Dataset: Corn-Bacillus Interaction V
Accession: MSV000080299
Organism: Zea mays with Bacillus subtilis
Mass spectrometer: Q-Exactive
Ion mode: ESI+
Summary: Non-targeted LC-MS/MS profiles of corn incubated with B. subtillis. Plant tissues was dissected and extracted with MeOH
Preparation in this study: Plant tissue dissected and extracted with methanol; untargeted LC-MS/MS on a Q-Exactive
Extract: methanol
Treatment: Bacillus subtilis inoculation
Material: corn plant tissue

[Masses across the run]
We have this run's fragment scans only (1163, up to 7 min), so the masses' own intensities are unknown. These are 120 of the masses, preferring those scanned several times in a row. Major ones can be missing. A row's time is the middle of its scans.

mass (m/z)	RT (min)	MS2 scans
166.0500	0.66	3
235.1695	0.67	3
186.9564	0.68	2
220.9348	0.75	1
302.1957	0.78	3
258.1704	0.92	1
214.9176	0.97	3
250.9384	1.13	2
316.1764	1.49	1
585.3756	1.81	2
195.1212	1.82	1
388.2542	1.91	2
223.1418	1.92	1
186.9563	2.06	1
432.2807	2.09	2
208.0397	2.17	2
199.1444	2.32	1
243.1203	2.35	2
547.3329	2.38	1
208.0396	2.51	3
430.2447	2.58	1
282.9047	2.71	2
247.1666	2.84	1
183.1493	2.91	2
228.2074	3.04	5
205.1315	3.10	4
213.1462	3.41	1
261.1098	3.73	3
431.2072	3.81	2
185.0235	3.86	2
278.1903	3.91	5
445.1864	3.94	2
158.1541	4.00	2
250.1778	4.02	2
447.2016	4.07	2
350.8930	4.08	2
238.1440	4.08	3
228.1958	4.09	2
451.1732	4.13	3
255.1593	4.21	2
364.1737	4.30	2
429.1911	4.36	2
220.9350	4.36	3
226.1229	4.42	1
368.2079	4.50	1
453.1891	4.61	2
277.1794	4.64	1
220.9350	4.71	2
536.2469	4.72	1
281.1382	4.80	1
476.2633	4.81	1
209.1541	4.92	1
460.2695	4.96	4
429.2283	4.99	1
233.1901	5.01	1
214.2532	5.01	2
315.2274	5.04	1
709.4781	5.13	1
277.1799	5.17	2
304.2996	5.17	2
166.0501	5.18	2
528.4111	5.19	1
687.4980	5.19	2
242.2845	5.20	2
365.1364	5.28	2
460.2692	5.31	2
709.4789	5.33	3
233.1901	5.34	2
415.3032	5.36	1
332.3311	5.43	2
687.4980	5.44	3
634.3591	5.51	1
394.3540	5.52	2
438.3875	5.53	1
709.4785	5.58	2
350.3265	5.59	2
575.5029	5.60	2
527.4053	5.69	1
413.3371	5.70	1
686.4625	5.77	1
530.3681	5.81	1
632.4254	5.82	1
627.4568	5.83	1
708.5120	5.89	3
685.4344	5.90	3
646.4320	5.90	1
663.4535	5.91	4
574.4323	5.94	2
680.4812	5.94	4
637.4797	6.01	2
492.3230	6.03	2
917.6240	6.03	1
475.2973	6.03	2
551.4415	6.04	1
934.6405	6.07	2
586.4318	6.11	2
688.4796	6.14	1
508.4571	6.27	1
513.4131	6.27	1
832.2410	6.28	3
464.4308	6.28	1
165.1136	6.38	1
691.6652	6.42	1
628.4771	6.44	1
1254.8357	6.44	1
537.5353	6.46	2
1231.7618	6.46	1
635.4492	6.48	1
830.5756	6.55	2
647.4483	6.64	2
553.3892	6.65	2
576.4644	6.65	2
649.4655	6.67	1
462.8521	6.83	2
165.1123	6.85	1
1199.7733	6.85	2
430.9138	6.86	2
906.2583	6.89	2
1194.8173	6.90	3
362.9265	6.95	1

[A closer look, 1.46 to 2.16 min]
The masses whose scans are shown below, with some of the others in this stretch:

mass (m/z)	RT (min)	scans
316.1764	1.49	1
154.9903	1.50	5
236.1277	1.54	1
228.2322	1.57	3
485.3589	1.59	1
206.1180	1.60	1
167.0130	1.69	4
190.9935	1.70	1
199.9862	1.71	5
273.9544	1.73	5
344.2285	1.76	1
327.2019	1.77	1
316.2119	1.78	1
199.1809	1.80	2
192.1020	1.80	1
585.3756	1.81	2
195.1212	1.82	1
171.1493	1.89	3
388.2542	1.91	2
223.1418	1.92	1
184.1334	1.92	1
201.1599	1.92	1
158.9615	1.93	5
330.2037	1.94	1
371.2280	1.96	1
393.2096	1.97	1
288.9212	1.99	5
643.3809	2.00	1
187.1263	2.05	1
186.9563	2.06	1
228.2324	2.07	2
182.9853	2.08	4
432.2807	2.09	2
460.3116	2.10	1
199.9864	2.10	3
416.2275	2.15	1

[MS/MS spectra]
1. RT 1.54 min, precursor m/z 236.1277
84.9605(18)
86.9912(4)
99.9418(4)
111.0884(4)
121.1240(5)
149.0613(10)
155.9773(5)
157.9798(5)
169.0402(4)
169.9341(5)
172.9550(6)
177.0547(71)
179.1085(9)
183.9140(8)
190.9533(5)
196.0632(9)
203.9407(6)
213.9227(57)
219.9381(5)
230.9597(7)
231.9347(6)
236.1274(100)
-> Best ion formula, uncertain: C13H18NO3+. A better scan would help confirm this.

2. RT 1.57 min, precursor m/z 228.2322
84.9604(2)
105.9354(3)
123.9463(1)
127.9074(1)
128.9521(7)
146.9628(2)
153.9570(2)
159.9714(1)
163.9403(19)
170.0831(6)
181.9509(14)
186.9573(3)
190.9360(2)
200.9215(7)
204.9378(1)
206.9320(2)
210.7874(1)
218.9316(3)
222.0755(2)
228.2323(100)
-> Reads as inorganic or metal-containing ion.

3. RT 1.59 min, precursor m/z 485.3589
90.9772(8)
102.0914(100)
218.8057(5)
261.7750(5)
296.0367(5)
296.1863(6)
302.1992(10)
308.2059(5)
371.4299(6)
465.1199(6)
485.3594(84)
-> [M+H]+ of C26H48N2O6; best candidate, uncertain: CC1(C)CC(OC(=O)CCC(=O)OC2CC(C)(C)N(CCO)C(C)(C)C2)CC(C)(C)N1CCO. A better scan would help confirm this.
Possible structures for C26H48N2O6 [M+H]+ (probability):
  CC1(C)CC(OC(=O)CCC(=O)OC2CC(C)(C)N(CCO)C(C)(C)C2)CC(C)(C)N1CCO (67%)
  CCON1C(C)(C)CC(OC(=O)CCC(=O)OC2CC(C)(C)N(OCC)C(C)(C)C2)CC1(C)C (4%)
  none of these (29%)
Assigned peaks:
  m/z 485.3594 precursor
  m/z 308.2059 C14H30NO6+
  m/z 296.1863 C16H26NO4+
  m/z 102.0914 C5H12NO+

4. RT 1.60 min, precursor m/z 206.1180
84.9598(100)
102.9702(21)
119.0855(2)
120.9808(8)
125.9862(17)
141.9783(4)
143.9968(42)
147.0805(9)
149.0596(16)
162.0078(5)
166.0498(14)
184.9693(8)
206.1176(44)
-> Reads as calcium adduct ion (CaC6H20N3O2+).

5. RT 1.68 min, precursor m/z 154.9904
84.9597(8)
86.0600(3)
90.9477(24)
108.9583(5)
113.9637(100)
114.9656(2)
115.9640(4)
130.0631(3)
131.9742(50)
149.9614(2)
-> Reads as inorganic or metal-containing ion.

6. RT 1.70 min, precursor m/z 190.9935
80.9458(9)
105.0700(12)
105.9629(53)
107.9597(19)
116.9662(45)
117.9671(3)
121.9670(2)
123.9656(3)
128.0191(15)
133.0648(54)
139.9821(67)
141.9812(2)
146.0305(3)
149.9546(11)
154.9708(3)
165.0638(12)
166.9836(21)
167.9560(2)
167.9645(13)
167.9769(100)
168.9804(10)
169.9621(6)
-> Reads as inorganic or metal-containing ion.

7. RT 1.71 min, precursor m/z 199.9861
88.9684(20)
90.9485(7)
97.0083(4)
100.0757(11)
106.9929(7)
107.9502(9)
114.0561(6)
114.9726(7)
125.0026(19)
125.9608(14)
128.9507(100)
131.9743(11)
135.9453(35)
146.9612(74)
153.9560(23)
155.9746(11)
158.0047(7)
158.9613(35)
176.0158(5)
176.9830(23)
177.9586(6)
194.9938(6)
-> Reads as inorganic or metal-containing ion.

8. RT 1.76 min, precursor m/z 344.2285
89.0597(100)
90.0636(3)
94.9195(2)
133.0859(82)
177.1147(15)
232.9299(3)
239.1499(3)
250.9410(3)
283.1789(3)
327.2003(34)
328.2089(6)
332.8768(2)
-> [M+NH4]+ of C14H30O8: heptaethylene glycol, OCCOCCOCCOCCOCCOCCOCCO. Class: Organooxygen compounds.
Possible structures for C14H30O8 [M+NH4]+ (probability):
  heptaethylene glycol, OCCOCCOCCOCCOCCOCCOCCO (96%)
  none of these (4%)
Assigned peaks:
  m/z 327.2003 C14H31O8+ (loss of NH3)
  m/z 177.1147 C11H15NO+•
  m/z 133.0859 C6H13O3+ (piece *CCOCCOCCO)
  m/z 89.0597 C4H9O2+ (piece *CCOCCO)

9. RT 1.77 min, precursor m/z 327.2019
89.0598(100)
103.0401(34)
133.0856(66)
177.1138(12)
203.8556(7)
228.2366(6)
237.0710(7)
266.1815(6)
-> Comes out with scan 8, and together they fit one molecule, C14H30O8, as [M+NH4]+ there and [M+H]+ here. [M+H]+ of C14H30O8; best candidate, uncertain: heptaethylene glycol, OCCOCCOCCOCCOCCOCCOCCO. Another ion of the same compound would help confirm this.
Assigned peaks:
  m/z 133.0856 C6H13O3+
  m/z 89.0598 C4H9O2+

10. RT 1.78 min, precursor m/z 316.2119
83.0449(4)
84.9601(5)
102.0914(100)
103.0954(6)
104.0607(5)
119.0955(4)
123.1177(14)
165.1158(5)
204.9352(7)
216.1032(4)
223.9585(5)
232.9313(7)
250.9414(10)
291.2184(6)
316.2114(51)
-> C16H30NO5+; most likely C16H29NO5 as [M+H]+. No structure assigned. A better scan would help confirm this.
Possible structures for C16H29NO5 [M+H]+ (probability):
  COC(=O)CCC(=O)OCCN1C(C)(C)CC(O)CC1(C)C (9%)
  CC1(C)CC(OC(=O)CCCC(=O)O)CC(C)(C)N1CCO (in silico) (3%)
  none of these (88%)
Assigned peaks:
  m/z 316.2114 precursor
  m/z 123.1177 C9H15+
  m/z 102.0914 C5H12NO+

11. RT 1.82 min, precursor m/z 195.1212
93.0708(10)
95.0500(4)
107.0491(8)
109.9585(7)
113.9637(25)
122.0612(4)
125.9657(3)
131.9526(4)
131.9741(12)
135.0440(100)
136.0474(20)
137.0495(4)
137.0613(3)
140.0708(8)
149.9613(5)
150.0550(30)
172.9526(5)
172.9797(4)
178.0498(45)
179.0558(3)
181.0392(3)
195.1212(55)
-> The ion is C11H16NO2+. The selected precursor is its M+1 isotope peak.

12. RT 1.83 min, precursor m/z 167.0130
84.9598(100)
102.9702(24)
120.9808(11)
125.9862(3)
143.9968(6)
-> Reads as inorganic or metal-containing ion.

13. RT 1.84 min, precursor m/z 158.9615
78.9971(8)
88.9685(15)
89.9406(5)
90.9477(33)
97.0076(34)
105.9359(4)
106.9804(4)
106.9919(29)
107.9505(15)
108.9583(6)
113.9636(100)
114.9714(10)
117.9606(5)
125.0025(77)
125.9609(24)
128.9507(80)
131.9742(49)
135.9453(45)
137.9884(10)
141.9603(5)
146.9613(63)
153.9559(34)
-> Reads as salt cluster ion.

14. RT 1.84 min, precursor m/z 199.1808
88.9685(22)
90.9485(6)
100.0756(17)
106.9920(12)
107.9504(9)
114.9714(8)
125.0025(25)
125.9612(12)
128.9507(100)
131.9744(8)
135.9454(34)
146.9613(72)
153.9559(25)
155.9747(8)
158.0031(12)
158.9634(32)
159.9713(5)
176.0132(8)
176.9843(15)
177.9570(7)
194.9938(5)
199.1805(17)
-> Best ion formula, uncertain: C11H23N2O+. The call may need more than this one scan. Much of the strong signal is not assigned to this ion.

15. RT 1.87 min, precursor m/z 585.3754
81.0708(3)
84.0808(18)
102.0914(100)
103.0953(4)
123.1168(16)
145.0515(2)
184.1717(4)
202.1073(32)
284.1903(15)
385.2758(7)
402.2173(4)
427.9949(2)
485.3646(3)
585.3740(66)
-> Best ion formula, uncertain: C30H53N2O9+.
Possible structures for C30H52N2O9 [M+H]+ (probability):
  CC1(C)CC(OC(=O)CCC(=O)OC2CC(C)(C)N(CCOC(=O)CCC(=O)O)C(C)(C)C2)CC(C)(C)N1CCO (in silico) (10%)
  none of these (90%)
Assigned peaks:
  m/z 585.3740 precursor
  m/z 202.1073 C9H16NO4+
  m/z 123.1168 C9H15+
  m/z 102.0914 C5H12NO+
  m/z 84.0808 C5H10N+

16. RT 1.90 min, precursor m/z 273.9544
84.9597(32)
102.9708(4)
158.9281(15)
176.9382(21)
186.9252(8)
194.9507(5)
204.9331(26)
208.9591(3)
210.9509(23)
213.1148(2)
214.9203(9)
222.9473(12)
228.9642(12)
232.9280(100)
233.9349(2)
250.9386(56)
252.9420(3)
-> Reads as inorganic or metal-containing ion.

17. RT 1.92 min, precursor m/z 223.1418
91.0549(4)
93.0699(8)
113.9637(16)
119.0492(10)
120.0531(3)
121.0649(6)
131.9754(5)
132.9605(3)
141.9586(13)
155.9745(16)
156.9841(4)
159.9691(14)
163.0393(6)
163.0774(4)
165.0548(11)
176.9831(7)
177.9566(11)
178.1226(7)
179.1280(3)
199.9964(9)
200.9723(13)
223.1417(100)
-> The ion is C10H20N2NaO2+. Another ion of the same compound would help confirm this.

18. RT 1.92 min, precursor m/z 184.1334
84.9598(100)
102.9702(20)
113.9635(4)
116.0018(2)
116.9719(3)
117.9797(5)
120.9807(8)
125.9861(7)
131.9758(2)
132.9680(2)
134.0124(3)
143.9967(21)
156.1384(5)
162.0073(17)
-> The ion is C10H18NO2+. Another ion of the same compound would help confirm this. Much of the strong signal is not assigned to this ion.

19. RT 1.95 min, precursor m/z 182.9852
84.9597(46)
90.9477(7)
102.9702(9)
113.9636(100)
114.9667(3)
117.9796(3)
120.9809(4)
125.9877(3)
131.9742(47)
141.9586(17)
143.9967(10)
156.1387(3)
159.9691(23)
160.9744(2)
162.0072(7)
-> Reads as inorganic or metal-containing ion.

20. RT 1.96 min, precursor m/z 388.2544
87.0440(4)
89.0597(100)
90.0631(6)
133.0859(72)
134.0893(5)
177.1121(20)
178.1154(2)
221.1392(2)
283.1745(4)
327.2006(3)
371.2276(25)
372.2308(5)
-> [M+NH4]+ of C16H34O9: Octaethylene glycol, OCCOCCOCCOCCOCCOCCOCCOCCO. Class: Organooxygen compounds.
Possible structures for C16H34O9 [M+NH4]+ (probability):
  Octaethylene glycol, OCCOCCOCCOCCOCCOCCOCCOCCO (90%)
  none of these (10%)
Assigned peaks:
  m/z 371.2276 C16H35O9+ (loss of NH3)
  m/z 177.1121 C8H17O4+ (piece *CCOCCOCCOCCO)
  m/z 133.0859 C6H13O3+ (piece *CCOCCOCCO)
  m/z 89.0597 C4H9O2+ (piece *CCOCCO)
  m/z 87.0440 C4H7O2+

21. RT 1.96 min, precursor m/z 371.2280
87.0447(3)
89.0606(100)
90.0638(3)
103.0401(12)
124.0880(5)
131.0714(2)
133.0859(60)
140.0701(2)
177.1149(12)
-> Comes out with scan 20, and the two masses fit one molecule, C16H34O9, as [M+NH4]+ there and [M+H]+ here. [M+H]+ of C16H34O9; best candidate, uncertain: Octaethylene glycol, OCCOCCOCCOCCOCCOCCOCCOCCO. Another ion of the same compound would help confirm this.
Assigned peaks:
  m/z 133.0859 C6H13O3+
  m/z 89.0606 C4H9O2+

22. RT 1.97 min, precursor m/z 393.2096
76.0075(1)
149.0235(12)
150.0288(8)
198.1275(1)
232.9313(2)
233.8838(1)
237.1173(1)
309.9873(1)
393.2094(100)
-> Appears at about the same time as scan 20, and the two masses fit one molecule, C16H34O9, as [M+NH4]+ there and [M+Na]+ here. Likely Octaethylene glycol, OCCOCCOCCOCCOCCOCCOCCOCCO (C16H34O9, [M+Na]+). Class: Organooxygen compounds. Another ion of the same compound would help confirm this.
Assigned peaks:
  m/z 393.2094 precursor
  m/z 149.0235 C8H5O3+

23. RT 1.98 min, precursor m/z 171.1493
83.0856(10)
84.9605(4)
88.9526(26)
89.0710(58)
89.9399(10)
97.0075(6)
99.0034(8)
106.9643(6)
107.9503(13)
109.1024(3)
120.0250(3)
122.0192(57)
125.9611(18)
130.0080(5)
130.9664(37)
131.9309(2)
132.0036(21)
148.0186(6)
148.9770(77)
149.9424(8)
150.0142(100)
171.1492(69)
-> Best ion formula, uncertain: C9H19N2O+. May be an in-source fragment. Much of the strong signal is not assigned to this ion.

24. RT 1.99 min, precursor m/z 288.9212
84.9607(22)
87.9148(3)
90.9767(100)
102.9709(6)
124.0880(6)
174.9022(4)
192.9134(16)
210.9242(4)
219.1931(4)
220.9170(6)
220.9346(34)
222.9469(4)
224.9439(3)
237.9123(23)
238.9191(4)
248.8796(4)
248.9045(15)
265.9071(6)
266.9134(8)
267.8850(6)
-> Reads as inorganic or metal-containing ion.

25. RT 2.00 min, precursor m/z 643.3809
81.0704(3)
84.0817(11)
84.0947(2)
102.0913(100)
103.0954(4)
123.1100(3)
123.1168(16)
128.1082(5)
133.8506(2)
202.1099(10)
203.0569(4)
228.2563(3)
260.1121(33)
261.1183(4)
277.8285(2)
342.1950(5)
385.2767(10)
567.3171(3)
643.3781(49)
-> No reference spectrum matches. Formula: undetermined.

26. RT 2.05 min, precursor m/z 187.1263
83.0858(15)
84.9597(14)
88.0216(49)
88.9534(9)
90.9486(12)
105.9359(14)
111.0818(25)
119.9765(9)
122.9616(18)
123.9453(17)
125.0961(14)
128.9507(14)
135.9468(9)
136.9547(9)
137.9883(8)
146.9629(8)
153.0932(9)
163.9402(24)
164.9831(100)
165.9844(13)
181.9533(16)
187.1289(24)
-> Best ion formula, uncertain: C9H19N2S+. The call may need more than this one scan. Much of the strong signal is not assigned to this ion.

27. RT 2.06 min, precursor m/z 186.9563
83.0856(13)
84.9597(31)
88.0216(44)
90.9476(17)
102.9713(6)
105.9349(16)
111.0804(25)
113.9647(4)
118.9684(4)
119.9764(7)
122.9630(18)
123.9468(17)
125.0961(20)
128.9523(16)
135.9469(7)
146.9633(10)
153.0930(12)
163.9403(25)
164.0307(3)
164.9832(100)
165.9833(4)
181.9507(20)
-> Reads as inorganic or metal-containing ion.

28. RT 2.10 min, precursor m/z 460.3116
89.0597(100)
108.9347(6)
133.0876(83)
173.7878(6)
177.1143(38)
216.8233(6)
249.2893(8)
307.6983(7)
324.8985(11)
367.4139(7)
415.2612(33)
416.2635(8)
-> The ion is C20H46NO10+. Class: Organooxygen compounds. A better scan would help confirm this.
Assigned peaks:
  m/z 177.1143 C11H15NO+•
  m/z 89.0597 C4H9O2+

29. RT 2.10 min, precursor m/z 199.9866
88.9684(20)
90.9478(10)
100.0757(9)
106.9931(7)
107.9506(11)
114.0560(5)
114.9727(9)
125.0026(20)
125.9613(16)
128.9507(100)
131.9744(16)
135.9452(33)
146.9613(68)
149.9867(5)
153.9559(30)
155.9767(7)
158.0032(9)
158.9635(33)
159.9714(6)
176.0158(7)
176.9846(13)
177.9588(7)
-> Reads as inorganic or metal-containing ion.

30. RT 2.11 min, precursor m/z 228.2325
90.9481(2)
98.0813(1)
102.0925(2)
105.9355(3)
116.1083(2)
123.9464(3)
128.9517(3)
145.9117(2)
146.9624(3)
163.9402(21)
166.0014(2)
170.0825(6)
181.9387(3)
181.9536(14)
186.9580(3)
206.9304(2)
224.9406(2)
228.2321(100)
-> Reads as inorganic or metal-containing ion.

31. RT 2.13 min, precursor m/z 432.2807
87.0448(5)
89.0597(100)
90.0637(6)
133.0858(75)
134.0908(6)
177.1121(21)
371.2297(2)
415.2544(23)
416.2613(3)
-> Likely Nonaethylene glycol, OCCOCCOCCOCCOCCOCCOCCOCCOCCO (C18H38O10, [M+NH4]+). Class: Organooxygen compounds.
Possible structures for C18H38O10 [M+NH4]+ (probability):
  Nonaethylene glycol, OCCOCCOCCOCCOCCOCCOCCOCCOCCO (88%)
  none of these (12%)
Assigned peaks:
  m/z 415.2544 C18H39O10+ (loss of NH3)
  m/z 177.1121 C8H17O4+ (piece *CCOCCOCCOCCO)
  m/z 133.0858 C6H13O3+ (piece *CCOCCOCCO)
  m/z 89.0597 C4H9O2+ (piece *CCOCCO)
  m/z 87.0448 C4H7O2+

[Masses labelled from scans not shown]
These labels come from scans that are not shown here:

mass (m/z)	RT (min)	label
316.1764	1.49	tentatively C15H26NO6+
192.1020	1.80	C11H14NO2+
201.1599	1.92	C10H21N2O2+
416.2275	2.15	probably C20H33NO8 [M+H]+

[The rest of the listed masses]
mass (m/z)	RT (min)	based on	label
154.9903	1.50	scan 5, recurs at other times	probably an inorganic or metal-containing ion (perhaps background, or a peak's tail)
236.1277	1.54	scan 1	tentatively C13H18NO3+
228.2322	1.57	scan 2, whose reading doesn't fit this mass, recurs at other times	unlabelled (perhaps background, or a peak's tail)
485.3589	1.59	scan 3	tentatively CC1(C)CC(OC(=O)CCC(=O)OC2CC(C)(C)N(CCO)C(C)(C)C2)CC(C)(C)N1CCO, C26H48N2O6 [M+H]+, usually a lab contaminant
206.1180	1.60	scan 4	probably a calcium adduct ion
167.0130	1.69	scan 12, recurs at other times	probably an inorganic or metal-containing ion (perhaps background, or a peak's tail)
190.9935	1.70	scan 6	probably an inorganic or metal-containing ion
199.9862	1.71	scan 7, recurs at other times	probably an inorganic or metal-containing ion (perhaps background, or a peak's tail)
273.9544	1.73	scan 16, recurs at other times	probably an inorganic or metal-containing ion (perhaps background, or a peak's tail)
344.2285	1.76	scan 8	heptaethylene glycol, C14H30O8 [M+NH4]+, usually a lab contaminant
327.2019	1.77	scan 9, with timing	probably [M+H]+ of the molecule that gives 344.2285 (heptaethylene glycol), usually a lab contaminant
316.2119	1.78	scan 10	probably C16H29NO5 [M+H]+
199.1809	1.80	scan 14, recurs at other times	tentatively C11H23N2O+ (the spectrum may be mixed) (perhaps background, or a peak's tail)
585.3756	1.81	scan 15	tentatively C30H53N2O9+
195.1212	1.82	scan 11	perhaps an isotope peak of C11H16NO2+
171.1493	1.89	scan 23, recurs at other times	tentatively C9H19N2O+ (the spectrum may be mixed) (perhaps background, or a peak's tail)
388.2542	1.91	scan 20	Octaethylene glycol, C16H34O9 [M+NH4]+, usually a lab contaminant
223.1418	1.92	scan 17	probably C10H20N2NaO2+
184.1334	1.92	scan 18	probably C10H18NO2+ (the spectrum may be mixed)
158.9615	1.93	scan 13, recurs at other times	probably a salt cluster ion (perhaps background, or a peak's tail)
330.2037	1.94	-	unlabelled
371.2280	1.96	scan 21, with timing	probably [M+H]+ of the molecule that gives 388.2542 (Octaethylene glycol), usually a lab contaminant
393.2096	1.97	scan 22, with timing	probably [M+Na]+ of the molecule that gives 388.2542 (Octaethylene glycol), usually a lab contaminant
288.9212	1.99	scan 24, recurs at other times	probably an inorganic or metal-containing ion (perhaps background, or a peak's tail)
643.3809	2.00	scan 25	unlabelled
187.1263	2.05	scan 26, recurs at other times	tentatively C9H19N2S+ (the spectrum may be mixed) (perhaps background, or a peak's tail)
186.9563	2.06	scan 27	probably an inorganic or metal-containing ion
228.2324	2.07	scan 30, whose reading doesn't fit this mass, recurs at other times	unlabelled (perhaps background, or a peak's tail)
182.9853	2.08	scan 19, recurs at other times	probably an inorganic or metal-containing ion (perhaps background, or a peak's tail)
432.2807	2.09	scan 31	likely Nonaethylene glycol, C18H38O10 [M+NH4]+, usually a lab contaminant
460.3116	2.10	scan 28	probably C20H46NO10+
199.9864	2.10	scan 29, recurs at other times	probably an inorganic or metal-containing ion (perhaps background, or a peak's tail)

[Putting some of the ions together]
- At 1.76 min, 2 masses probably come from one molecule, heptaethylene glycol (C14H30O8), usually a lab contaminant: 344.2285 [M+NH4]+ and 327.2019 [M+H]+.
- At 1.91 min, 3 masses probably come from one molecule, Octaethylene glycol (C16H34O9), usually a lab contaminant: 388.2542 [M+NH4]+, 371.2280 [M+H]+ and 393.2096 [M+Na]+.